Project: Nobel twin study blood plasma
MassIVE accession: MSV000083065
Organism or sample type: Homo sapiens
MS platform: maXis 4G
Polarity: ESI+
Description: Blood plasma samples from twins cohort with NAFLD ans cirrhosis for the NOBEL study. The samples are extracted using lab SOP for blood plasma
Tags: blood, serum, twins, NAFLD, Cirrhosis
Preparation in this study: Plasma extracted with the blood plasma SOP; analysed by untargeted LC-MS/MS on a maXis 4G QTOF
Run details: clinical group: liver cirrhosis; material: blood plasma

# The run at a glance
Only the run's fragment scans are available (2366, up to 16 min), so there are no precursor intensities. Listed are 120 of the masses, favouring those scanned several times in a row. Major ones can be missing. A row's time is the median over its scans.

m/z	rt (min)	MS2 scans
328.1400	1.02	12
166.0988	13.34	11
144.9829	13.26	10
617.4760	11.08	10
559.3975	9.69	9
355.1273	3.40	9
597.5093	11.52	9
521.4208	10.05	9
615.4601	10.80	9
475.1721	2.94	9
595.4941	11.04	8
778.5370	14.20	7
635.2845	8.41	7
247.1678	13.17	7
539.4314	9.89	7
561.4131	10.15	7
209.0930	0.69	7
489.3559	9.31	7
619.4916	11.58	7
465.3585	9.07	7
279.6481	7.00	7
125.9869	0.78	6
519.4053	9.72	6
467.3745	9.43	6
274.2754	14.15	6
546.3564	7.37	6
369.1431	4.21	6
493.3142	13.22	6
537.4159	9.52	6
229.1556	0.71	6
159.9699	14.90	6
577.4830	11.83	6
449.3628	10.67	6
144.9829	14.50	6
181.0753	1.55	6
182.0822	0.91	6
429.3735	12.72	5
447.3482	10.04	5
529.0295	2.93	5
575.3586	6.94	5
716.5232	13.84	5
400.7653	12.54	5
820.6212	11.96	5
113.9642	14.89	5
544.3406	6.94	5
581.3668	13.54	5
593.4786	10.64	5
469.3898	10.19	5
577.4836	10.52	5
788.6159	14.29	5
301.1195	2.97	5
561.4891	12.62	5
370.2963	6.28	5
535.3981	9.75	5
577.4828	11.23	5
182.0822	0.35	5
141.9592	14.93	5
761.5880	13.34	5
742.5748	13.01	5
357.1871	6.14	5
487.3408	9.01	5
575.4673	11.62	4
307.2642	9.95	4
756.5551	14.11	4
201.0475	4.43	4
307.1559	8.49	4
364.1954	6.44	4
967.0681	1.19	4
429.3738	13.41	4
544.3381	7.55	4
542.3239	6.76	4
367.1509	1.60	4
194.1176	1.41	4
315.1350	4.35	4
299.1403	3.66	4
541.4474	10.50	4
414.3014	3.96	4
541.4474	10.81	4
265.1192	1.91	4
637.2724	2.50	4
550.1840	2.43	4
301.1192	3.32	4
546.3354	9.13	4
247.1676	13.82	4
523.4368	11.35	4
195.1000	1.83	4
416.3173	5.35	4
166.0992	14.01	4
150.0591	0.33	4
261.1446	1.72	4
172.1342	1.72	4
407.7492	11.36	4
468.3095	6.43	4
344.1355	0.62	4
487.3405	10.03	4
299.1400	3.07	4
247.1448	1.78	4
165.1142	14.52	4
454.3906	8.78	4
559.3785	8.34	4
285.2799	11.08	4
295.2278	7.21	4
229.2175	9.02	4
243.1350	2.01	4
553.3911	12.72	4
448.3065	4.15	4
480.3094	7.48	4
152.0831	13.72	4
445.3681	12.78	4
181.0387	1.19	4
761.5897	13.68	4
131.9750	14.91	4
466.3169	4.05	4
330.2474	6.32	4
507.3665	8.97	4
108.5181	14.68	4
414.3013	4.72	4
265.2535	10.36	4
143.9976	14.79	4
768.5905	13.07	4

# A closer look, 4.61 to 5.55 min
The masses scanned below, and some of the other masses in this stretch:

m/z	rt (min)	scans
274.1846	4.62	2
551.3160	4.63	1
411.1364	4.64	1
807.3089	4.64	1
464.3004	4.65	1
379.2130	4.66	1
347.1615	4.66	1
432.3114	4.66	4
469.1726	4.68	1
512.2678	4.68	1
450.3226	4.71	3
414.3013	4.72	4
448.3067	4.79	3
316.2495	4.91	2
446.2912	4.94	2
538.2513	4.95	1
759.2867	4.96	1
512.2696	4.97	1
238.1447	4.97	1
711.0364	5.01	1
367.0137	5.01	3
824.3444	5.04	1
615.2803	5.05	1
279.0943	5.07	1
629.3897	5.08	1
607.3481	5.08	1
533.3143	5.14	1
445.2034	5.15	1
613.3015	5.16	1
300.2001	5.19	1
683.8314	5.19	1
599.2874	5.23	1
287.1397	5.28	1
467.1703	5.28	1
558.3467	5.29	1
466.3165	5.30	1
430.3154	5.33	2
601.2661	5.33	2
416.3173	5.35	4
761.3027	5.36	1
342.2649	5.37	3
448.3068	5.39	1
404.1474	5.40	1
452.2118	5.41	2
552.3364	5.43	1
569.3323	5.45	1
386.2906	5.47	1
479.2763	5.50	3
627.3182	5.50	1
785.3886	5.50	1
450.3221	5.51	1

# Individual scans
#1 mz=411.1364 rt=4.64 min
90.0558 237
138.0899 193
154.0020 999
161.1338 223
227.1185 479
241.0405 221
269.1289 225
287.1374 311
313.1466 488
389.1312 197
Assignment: Fragments with one fitting formula: 161.1338 C12H17+, 90.0558 C3H8NO2+.

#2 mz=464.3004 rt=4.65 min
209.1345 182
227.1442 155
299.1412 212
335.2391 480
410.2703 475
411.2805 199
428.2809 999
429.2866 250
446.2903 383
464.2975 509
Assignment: Losses from the precursor: H2O to 446.2903, 2 H2O to 428.2809, 3 H2O to 410.2703.

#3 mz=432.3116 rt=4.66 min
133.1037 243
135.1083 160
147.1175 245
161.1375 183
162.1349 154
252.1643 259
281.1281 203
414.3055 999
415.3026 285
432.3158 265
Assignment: Ion formula probably C26H42NO4+. Much of the strong signal is not assigned to this ion.

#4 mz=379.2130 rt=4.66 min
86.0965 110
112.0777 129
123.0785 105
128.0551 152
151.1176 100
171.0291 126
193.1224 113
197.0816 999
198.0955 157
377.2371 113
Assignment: Fragments with one fitting formula: 86.0965 C5H12N+.

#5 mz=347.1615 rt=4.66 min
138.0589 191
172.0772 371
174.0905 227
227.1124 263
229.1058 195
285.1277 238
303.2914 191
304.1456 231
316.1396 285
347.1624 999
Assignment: Composition C18H23N2O5+; not identified further. A better scan would help confirm this.

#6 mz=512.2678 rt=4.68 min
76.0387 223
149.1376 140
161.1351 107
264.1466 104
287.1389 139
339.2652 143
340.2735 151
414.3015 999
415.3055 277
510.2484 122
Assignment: Ion formula probably C26H42NO7S+. A better scan would help confirm this. Estimated probability 0.77.
Peak formulas, by exact mass:
  76.0387 = C2H6NO2+
  264.1466 = C11H22NO6+
  287.1389 = C13H21NO6+•
  414.3015 = C26H40NO3+ (loss of H2O4S)

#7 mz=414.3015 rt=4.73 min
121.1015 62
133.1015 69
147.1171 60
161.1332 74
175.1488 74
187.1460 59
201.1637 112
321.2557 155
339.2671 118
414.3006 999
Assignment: Composition C26H40NO3+; not identified further. May be an in-source fragment.

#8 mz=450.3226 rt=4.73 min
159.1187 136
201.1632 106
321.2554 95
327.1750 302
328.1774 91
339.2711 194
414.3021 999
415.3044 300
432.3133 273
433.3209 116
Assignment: [M+H]+ of C26H43NO5; probably glycodeoxycholic acid, CC(CCC(=O)NCC(=O)O)C1CCC2C3CCC4CC(O)CCC4(C)C3CC(O)C12C or a near isomer. Estimated probability 0.72. Class: Steroids and steroid derivatives. A better scan would help confirm this.
Peak formulas, by exact mass:
  339.2711 = C24H35O+
  414.3021 = C26H40NO3+ (loss of 2 H2O)
  432.3133 = C26H42NO4+ (loss of H2O)
  433.3209 = C26H43NO4+•
Candidates for C26H43NO5 [M+H]+, with the chance of each:
  glycodeoxycholic acid, CC(CCC(=O)NCC(=O)O)C1CCC2C3CCC4CC(O)CCC4(C)C3CC(O)C12C, p=32%
  Glycohyodeoxycholic acid, CC(CCC(=O)NCC(=O)O)C1CCC2C3CC(O)C4CC(O)CCC4(C)C3CCC12C, p=3%
  not listed, p=65%

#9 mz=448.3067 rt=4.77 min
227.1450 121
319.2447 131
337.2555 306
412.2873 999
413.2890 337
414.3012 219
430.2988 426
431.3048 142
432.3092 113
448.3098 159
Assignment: [M+H-H2O]+ of C26H43NO6; best candidate, uncertain: glycocholic acid, CC(CCC(=O)NCC(=O)O)C1CCC2C3C(O)CC4CC(O)CCC4(C)C3CC(O)C12C. Estimated probability 0.52. Class: Steroids and steroid derivatives.
Peak formulas, by exact mass:
  227.1450 = C16H19O+
  319.2447 = C24H31+
  337.2555 = C24H33O+
  412.2873 = C26H38NO3+ (loss of 2 H2O)
  430.2988 = C26H40NO4+ (loss of H2O)
  448.3098 = C26H42NO5+ (precursor)
Candidates, with the chance of each:
  glycocholic acid, CC(CCC(=O)NCC(=O)O)C1CCC2C3C(O)CC4CC(O)CCC4(C)C3CC(O)C12C as [M+H-H2O]+, p=52%
  7-oxo-glycolithocholate, CC(CCC(=O)NCC(=O)O)C1CCC2C3C(=O)CC4CC(O)CCC4(C)C3CCC12C as [M+H]+, p=7%
  not listed, p=41%

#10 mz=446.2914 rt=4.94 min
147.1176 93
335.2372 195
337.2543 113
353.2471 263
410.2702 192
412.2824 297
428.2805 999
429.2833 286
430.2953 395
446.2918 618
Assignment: Ion formula probably C26H40NO5+. Estimated probability 0.78. Class: Steroids and steroid derivatives.
Peak formulas, by exact mass:
  147.1176 = C11H15+
  335.2372 = C24H31O+
  337.2543 = C24H33O+
  353.2471 = C24H33O2+ (loss of C2H7NO3)
  410.2702 = C26H36NO3+ (loss of 2 H2O)
  428.2805 = C26H38NO4+ (loss of H2O)
  446.2918 = C26H40NO5+ (precursor)

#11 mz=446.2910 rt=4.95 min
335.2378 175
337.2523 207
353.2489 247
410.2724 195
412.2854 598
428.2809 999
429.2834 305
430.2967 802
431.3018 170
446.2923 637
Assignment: Ion formula probably C26H40NO5+.

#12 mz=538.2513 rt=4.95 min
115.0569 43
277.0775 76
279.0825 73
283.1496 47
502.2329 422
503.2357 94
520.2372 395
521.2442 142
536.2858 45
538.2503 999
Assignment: Losses from the precursor: 2 H2O to 502.2329.

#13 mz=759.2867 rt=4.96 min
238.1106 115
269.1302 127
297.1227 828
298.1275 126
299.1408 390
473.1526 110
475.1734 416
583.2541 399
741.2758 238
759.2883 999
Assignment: Losses from the precursor: H2O to 741.2758, C6H8O6 to 583.2541.

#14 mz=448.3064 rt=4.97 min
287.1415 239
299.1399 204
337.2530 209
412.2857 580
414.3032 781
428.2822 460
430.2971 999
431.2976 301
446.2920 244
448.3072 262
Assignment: Tentatively glycocholic acid, CC(CCC(=O)NCC(=O)O)C1CCC2C3C(O)CC4CC(O)CCC4(C)C3CC(O)C12C or a related isomer (C26H43NO6, [M+H-H2O]+).

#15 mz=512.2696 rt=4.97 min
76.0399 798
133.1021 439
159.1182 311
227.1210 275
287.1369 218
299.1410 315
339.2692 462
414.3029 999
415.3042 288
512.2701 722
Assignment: Ion formula probably C26H42NO7S+. Estimated probability 0.90. Class: Steroids and steroid derivatives.
Peak formulas, by exact mass:
  76.0399 = C2H6NO2+
  133.1021 = C10H13+
  159.1182 = C12H15+
  339.2692 = C24H35O+
  414.3029 = C26H40NO3+ (loss of H2O4S)
  512.2701 = C26H42NO7S+ (precursor)
Candidates, with the chance of each:
  CC(CCC(=O)NCC(=O)O)C1CCC2C3C(O)CC4CC(OS(=O)(=O)O)CCC4(C)C3CCC12C as [M+H-H2O]+, p=14%
  CC(CCC(=O)NCC(=O)O)C1CCC2C3CC=C4CC(OS(=O)(=O)O)CCC4(C)C3CCC12C as [M+H]+, p=14%
  glycodeoxycholic acid 3-sulfate, CC(CCC(=O)NCC(=O)O)C1CCC2C3CCC4CC(OS(=O)(=O)O)CCC4(C)C3CC(O)C12C as [M+H-H2O]+, p=3%
  not listed, p=69%

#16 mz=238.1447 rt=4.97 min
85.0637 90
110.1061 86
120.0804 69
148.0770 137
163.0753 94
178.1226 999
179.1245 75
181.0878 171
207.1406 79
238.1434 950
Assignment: Ion formula probably C13H20NO3+. Estimated probability 0.79.
Peak formulas, by exact mass:
  120.0804 = C8H10N+
  148.0770 = C9H10NO+ (loss of C4H10O2)
  163.0753 = C10H11O2+ (loss of C3H9NO)
  178.1226 = C11H16NO+ (loss of C2H4O2)
  181.0878 = C10H13O3+ (loss of C3H7N)
  238.1434 = C13H20NO3+ (precursor)

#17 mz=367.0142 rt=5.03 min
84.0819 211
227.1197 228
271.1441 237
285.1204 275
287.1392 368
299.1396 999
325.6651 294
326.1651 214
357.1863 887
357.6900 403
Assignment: Fragments with one fitting formula: 84.0819 C5H10N+. Commonly read as 84.0819 (lysine or pipecolate immonium), though other structures fit.

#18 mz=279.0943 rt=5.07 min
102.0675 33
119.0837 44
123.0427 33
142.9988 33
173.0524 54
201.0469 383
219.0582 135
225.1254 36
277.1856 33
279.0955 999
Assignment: [M+H]+ of C18H15OP; best candidate, uncertain: Triphenylphosphine oxide, O=P(c1ccccc1)(c1ccccc1)c1ccccc1. Estimated probability 0.62. Class: Benzene and substituted derivatives.
Peak formulas, by exact mass:
  201.0469 = C12H10OP+ (loss of C6H6)
  279.0955 = C18H16OP+ (precursor)
Candidates for C18H15OP [M+H]+, with the chance of each:
  Triphenylphosphine oxide, O=P(c1ccccc1)(c1ccccc1)c1ccccc1, p=62%
  not listed, p=38%

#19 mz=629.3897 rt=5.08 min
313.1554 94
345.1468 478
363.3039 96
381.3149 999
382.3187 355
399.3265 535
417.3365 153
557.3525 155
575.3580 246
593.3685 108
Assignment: Likely formula C33H56O11 ([M+H]+, ion C33H57O11+).

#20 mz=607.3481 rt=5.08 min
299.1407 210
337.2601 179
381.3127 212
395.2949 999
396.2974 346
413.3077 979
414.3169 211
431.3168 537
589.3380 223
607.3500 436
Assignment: Composition C33H51O10+; not identified further. Estimated probability 0.91. Class: Steroids and steroid derivatives.
Peak formulas, by exact mass:
  337.2601 = C17H37O6+
  395.2949 = C27H39O2+
  413.3077 = C27H41O3+
  414.3169 = C27H42O3+•
  431.3168 = C27H43O4+
  589.3380 = C33H49O9+ (loss of H2O)
  607.3500 = C33H51O10+ (precursor)

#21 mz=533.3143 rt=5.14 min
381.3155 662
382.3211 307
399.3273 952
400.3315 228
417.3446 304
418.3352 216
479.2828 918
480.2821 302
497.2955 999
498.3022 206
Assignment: Tentatively 5b-Cyprinol sulfate, CC(CCCC(CO)COS(=O)(=O)O)C1CCC2C3C(O)CC4CC(O)CCC4(C)C3CC(O)C12C or a related isomer (C27H48O8S, [M+H]+).

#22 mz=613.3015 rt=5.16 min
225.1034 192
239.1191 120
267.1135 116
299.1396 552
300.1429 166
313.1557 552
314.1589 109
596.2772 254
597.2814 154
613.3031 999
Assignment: Likely formula C35H40N4O6 ([M+H]+, ion C35H41N4O6+). Estimated probability 0.95. Class: Tetrapyrroles and derivatives.
Peak formulas, by exact mass:
  225.1034 = C14H13N2O+
  239.1191 = C15H15N2O+
  267.1135 = C16H15N2O2+
  299.1396 = C17H19N2O3+
  313.1557 = C18H21N2O3+
  596.2772 = C35H38N3O6+ (loss of NH3)
  613.3031 = C35H41N4O6+ (precursor)
Candidates for C35H40N4O6 [M+H]+, with the chance of each:
  C=CC1=C(C)C(=Cc2[nH]c(CC3N=C(C=C4NC(=O)C(C)=C4C=C)C(C)=C3CCC(=O)OC)c(CCC(=O)OC)c2C)NC1=O (in silico), p=13%
  not listed, p=87%

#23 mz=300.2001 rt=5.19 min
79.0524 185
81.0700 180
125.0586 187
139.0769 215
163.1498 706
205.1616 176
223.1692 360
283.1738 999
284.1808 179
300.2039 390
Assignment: Ion formula probably C16H30NO2S+. Estimated probability 0.86.
Peak formulas, by exact mass:
  81.0700 = C6H9+
  139.0769 = C8H11O2+
  163.1498 = C12H19+
  223.1692 = C14H23O2+ (loss of C2H7NS)
  283.1738 = C16H27O2S+ (loss of NH3)
  300.2039 = C16H30NO2S+ (precursor)

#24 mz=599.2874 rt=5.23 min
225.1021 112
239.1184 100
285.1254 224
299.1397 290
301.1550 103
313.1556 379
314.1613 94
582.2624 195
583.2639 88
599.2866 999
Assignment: Tentatively C=CC1=C(C)C(=Cc2[nH]c(Cc3[nH]c(C=C4NC(=O)C(C)=C4C=C)c(C)c3CCC(=O)O)c(CCC(=O)OC)c2C)NC1=O or a related isomer (C34H38N4O6, [M+H]+). Estimated probability 0.51. Class: Tetrapyrroles and derivatives.
Peak formulas, by exact mass:
  225.1021 = C14H13N2O+
  239.1184 = C15H15N2O+
  285.1254 = C16H17N2O3+
  299.1397 = C17H19N2O3+
  301.1550 = C17H21N2O3+
  313.1556 = C18H21N2O3+
  582.2624 = C34H36N3O6+ (loss of NH3)
  599.2866 = C34H39N4O6+ (precursor)
Candidates for C34H38N4O6 [M+H]+, with the chance of each:
  C=CC1=C(C)C(=Cc2[nH]c(Cc3[nH]c(C=C4NC(=O)C(C)=C4C=C)c(C)c3CCC(=O)O)c(CCC(=O)OC)c2C)NC1=O, p=12%
  C=CC1=C(C)C(=O)NC1=Cc1[nH]c(Cc2[nH]c(C=C3NC(=O)C(C)=C3C=C)c(C)c2CCC(=O)OC)c(CCC(=O)O)c1C, p=4%
  not listed, p=84%

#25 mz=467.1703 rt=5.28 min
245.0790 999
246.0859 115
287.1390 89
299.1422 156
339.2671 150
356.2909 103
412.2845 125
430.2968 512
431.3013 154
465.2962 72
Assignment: Ion formula probably C24H28NaO8+. A better scan would help confirm this.

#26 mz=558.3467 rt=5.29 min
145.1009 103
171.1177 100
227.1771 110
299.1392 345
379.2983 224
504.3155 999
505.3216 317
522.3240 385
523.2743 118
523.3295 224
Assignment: Likely formula C29H51NO7S ([M+H]+, ion C29H52NO7S+). A better scan would help confirm this. Estimated probability 0.74.
Peak formulas, by exact mass:
  171.1177 = C13H15+
  299.1392 = C14H21NO6+•
  504.3155 = C29H46NO4S+ (loss of 3 H2O)
  522.3240 = C29H48NO5S+ (loss of 2 H2O)
Candidates for C29H51NO7S [M+H]+, with the chance of each:
  CC(CCCC(C)C1CCC2C3C(O)CC4CC(O)CCC4(C)C3CC(O)C12C)C(=O)NCCS(=O)(=O)O, p=26%
  CC(CCCC(C)C1CCC2C3C(O)CC4CC(O)CC(O)C4(C)C3CCC12C)C(=O)NCCS(=O)(=O)O, p=4%
  CC(C)C(CS(=O)(=O)O)NC(=O)CCC(C)C1CCC2C3C(O)CC4CC(O)CCC4(C)C3CC(O)C12C, p=3%
  not listed, p=67%

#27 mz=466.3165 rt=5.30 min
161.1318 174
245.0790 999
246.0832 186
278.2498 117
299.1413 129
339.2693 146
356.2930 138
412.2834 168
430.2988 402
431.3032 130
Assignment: Ion formula probably C26H44NO6+.

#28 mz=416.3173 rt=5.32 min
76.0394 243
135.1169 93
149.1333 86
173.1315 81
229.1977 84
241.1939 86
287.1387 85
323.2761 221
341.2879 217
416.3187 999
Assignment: Composition C26H42NO3+; not identified further.

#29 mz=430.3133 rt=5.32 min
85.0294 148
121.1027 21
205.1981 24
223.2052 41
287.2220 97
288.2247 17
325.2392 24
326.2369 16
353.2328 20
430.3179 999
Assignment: Fragments with one fitting formula: 121.1027 C9H13+, 85.0294 C4H5O2+.

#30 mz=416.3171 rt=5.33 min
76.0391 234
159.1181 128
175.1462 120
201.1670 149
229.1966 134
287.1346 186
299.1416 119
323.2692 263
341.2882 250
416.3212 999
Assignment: Fragments with one fitting formula: 159.1181 C12H15+, 76.0391 C2H6NO2+.

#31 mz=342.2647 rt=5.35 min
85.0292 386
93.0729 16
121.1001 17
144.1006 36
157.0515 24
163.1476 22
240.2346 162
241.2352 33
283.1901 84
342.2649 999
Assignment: Composition C19H36NO4+; not identified further. A better scan would help confirm this. Estimated probability 0.97.
Peak formulas, by exact mass:
  85.0292 = C4H5O2+
  240.2346 = C15H30NO+
  283.1901 = C16H27O4+ (loss of C3H9N)
  342.2649 = C19H36NO4+ (precursor)

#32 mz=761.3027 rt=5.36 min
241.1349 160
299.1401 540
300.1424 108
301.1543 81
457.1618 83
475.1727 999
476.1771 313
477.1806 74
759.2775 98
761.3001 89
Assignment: Likely formula C39H44N4O12 ([M+H]+, ion C39H45N4O12+). Estimated probability 0.85. Class: Tetrapyrroles and derivatives.
Peak formulas, by exact mass:
  241.1349 = C15H17N2O+
  299.1401 = C17H19N2O3+
  457.1618 = C23H25N2O8+
  475.1727 = C23H27N2O9+
  761.3001 = C39H45N4O12+ (precursor)
Candidates for C39H44N4O12 [M+H]+, with the chance of each:
  Bilirubin glucuronide, C=CC1=C(C)C(=Cc2[nH]c(Cc3[nH]c(C=C4NC(=O)C(C)=C4C=C)c(C)c3CCC(=O)O)c(CCC(=O)OC3OC(C(=O)O)C(O)C(O)C3O)c2C)NC1=O, p=22%
  mono(glucosyluronic acid)bilirubin, C=CC1=C(C)C(=Cc2[nH]c(Cc3[nH]c(C=C4NC(=O)C(C)=C4C=C)c(C)c3CCC(=O)OC3OC(C(=O)O)C(O)C(O)C3O)c(CCC(=O)O)c2C)NC1=O, p=13%
  C=CC1=C(C)C(=Cc2[nH]c(Cc3[nH]c(C=C4NC(=O)C(C)=C4C=C)c(C)c3CCC(=O)O)c(CCC(=O)OC3C(O)OC(C(=O)O)C(O)C3O)c2C)NC1=O, p=12%
  C=CC1=C(C)C(=Cc2[nH]c(Cc3[nH]c(C=C4NC(=O)C(C)=C4C=C)c(C)c3CCC(=O)OC3C(O)C(O)OC(C(=O)O)C3O)c(CCC(=O)O)c2C)NC1=O, p=4%
  C=CC1=C(C)C(=Cc2[nH]c(Cc3[nH]c(C=C4NC(=O)C(C)=C4C=C)c(C)c3CCC(=O)O)c(CCC(=O)OC3C(O)C(O)OC(C(=O)O)C3O)c2C)NC1=O, p=3%
  not listed, p=46%

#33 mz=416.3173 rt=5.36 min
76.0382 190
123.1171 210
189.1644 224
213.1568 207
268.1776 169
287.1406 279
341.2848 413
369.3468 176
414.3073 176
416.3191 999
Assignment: Composition C26H42NO3+; not identified further. Much of the strong signal is not assigned to this ion.

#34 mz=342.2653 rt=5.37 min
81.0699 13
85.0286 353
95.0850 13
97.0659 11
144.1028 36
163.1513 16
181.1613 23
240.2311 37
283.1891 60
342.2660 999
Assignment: Composition C19H36NO4+; not identified further. A better scan would help confirm this. Estimated probability 0.97.
Peak formulas, by exact mass:
  85.0286 = C4H5O2+
  144.1028 = C7H14NO2+
  342.2660 = C19H36NO4+ (precursor)

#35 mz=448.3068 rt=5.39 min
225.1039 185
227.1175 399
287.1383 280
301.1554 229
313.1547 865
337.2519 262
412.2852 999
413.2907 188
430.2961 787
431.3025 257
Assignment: Composition C26H42NO5+; not identified further.

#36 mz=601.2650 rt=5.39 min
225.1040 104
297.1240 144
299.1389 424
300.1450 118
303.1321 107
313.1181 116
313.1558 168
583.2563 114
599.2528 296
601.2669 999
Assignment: Ion formula probably C33H37N4O7+. Estimated probability 0.61. Class: Tetrapyrroles and derivatives.
Peak formulas, by exact mass:
  225.1040 = C14H13N2O+
  297.1240 = C17H17N2O3+
  299.1389 = C17H19N2O3+
  303.1321 = C11H19N4O6+
  313.1181 = C17H17N2O4+
  313.1558 = C18H21N2O3+
  583.2563 = C33H35N4O6+ (loss of H2O)
  601.2669 = C33H37N4O7+ (precursor)
Candidates for C33H36N4O7 [M+H]+, with the chance of each:
  C=CC1=C(C)C(=Cc2[nH]c(Cc3[nH]c(C=C4NC(=O)C(C)=C4C=C)c(C)c3CCC(=O)O)c(CCC(=O)O)c2C)N(O)C1=O, p=14%
  C=CC1=C(C)C(=Cc2[nH]c(CC3=C(CCC(=O)O)C4(C)OC5(C=C4N3)NC(=O)C(C)=C5C=C)c(CCC(=O)O)c2C)NC1=O, p=6%
  C=CC1=C(C)C(=O)NC1=Cc1[nH]c(CC2=C(CCC(=O)O)C3(C)OC4(C=C3N2)NC(=O)C(C=C)=C4C)c(CCC(=O)O)c1C, p=5%
  C=CC1=C(C)C(=Cc2[nH]c(Cc3[nH]c(C=C4NC(=O)C(C)=C4C=C)c(C)c3CCC(=O)O)c(CCC(=O)O)c2C)[NH+]([O-])C1=O, p=4%
  not listed, p=71%

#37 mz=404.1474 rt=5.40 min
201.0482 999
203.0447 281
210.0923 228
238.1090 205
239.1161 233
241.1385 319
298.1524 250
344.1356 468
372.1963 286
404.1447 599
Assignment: No annotation.

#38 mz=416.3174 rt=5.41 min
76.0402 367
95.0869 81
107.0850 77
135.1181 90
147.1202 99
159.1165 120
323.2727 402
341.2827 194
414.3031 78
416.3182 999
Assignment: Composition C26H42NO3+; not identified further.

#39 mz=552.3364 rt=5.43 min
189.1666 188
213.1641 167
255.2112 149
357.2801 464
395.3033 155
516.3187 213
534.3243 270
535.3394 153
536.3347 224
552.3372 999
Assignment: Losses from the precursor: 2 H2O to 516.3187.

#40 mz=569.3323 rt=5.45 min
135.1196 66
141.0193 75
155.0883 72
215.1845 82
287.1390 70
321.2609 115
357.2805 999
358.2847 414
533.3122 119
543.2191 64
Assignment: Likely formula C30H48O10 ([M+H]+, ion C30H49O10+). Estimated probability 0.82. Class: Steroids and steroid derivatives.
Peak formulas, by exact mass:
  141.0193 = C6H5O4+
  357.2805 = C24H37O2+
  533.3122 = C30H45O8+ (loss of 2 H2O)
Candidates for C30H48O10 [M+H]+, with the chance of each:
  deoxycholoyl-24-O-(beta-glucuronate), CC(CCC(=O)OC1OC(C(=O)O)C(O)C(O)C1O)C1CCC2C3CCC4CC(O)CCC4(C)C3CC(O)C12C, p=7%
  hyodeoxycholate 6-O-(beta-glucuronate), CC(CCC(=O)O)C1CCC2C3CC(OC4OC(C(=O)O)C(O)C(O)C4O)C4CC(O)CCC4(C)C3CCC12C, p=6%
  not listed, p=87%

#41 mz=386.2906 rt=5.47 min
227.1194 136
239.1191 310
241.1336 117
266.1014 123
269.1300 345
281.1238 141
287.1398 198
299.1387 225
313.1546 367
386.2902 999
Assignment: Ion formula probably C21H40NO5+. A better scan would help confirm this. Much of the strong signal is not assigned to this ion.

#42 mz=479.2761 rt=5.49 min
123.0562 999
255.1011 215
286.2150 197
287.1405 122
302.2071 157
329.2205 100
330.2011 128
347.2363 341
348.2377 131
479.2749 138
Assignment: Composition C25H39N2O7+; not identified further. A better scan would help confirm this. Estimated probability 0.90.
Peak formulas, by exact mass:
  123.0562 = C6H7N2O+
  287.1405 = C16H19N2O3+
  330.2011 = C24H26O+•
  347.2363 = C20H31N2O3+
  479.2749 = C25H39N2O7+ (precursor)

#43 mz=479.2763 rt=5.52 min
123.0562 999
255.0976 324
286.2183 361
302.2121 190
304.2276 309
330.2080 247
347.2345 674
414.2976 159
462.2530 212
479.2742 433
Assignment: Ion formula probably C25H39N2O7+. Estimated probability 0.59.
Peak formulas, by exact mass:
  123.0562 = C6H7N2O+
  255.0976 = C11H15N2O5+
  286.2183 = C19H28NO+
  302.2121 = C19H28NO2+
  304.2276 = C19H30NO2+
  330.2080 = C20H28NO3+
  347.2345 = C20H31N2O3+
  462.2530 = C25H36NO7+ (loss of NH3)
  479.2742 = C25H39N2O7+ (precursor)

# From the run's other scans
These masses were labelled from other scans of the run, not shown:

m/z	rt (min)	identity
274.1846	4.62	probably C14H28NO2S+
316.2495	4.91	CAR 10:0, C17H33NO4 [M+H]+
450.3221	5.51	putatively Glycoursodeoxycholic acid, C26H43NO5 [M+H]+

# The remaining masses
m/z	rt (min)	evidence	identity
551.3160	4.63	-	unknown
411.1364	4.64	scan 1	unknown
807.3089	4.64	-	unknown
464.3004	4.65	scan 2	unknown
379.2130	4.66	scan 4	unknown
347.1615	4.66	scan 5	probably C18H23N2O5+
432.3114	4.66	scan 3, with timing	probably [M+H-H2O]+ of the molecule that gives 450.3226 (likely glycodeoxycholic acid or an isomer)
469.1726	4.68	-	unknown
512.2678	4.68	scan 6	tentatively C26H42NO7S+
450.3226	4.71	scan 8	likely glycodeoxycholic acid or an isomer, C26H43NO5 [M+H]+
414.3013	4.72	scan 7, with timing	probably [M+H-2H2O]+ of the molecule that gives 450.3226 (likely glycodeoxycholic acid or an isomer)
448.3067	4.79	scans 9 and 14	tentatively glycocholic acid, C26H43NO6 [M+H-H2O]+
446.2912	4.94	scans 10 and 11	tentatively C26H40NO5+
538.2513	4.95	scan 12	unknown
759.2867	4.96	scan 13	unknown
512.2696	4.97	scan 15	tentatively C26H42NO7S+
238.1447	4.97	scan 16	tentatively C13H20NO3+
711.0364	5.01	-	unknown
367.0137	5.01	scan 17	unknown
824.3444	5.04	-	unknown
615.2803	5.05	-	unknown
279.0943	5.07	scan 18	tentatively Triphenylphosphine oxide, C18H15OP [M+H]+, usually a lab contaminant
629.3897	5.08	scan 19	probably C33H56O11 [M+H]+
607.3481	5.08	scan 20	C33H51O10+
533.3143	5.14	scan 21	tentatively 5b-Cyprinol sulfate or an isomer, C27H48O8S [M+H]+
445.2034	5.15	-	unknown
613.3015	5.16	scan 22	probably C35H40N4O6 [M+H]+
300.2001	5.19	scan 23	tentatively C16H30NO2S+
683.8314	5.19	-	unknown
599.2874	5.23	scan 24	tentatively C=CC1=C(C)C(=Cc2[nH]c(Cc3[nH]c(C=C4NC(=O)C(C)=C4C=C)c(C)c3CCC(=O)O)c(CCC(=O)OC)c2C)NC1=O or an isomer, C34H38N4O6 [M+H]+
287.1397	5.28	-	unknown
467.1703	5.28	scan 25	tentatively C24H28NaO8+
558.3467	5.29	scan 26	probably C29H51NO7S [M+H]+
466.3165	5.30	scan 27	tentatively C26H44NO6+
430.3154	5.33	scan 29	unknown
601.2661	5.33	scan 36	tentatively C33H37N4O7+
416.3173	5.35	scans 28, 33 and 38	probably C26H42NO3+
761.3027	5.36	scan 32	probably C39H44N4O12 [M+H]+
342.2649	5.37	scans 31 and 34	probably C19H36NO4+
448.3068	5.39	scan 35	probably C26H42NO5+
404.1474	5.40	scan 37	unknown
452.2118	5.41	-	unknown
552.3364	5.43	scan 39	unknown
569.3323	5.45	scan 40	probably C30H48O10 [M+H]+
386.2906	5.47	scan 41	tentatively C21H40NO5+ (the spectrum may be mixed)
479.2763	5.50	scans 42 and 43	probably C25H39N2O7+
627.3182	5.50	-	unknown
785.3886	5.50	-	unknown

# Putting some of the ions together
- At 4.71 min, 3 masses probably come from one molecule, likely glycodeoxycholic acid or an isomer (C26H43NO5): 450.3226 [M+H]+, 432.3114 [M+H-H2O]+ and 414.3013 [M+H-2H2O]+.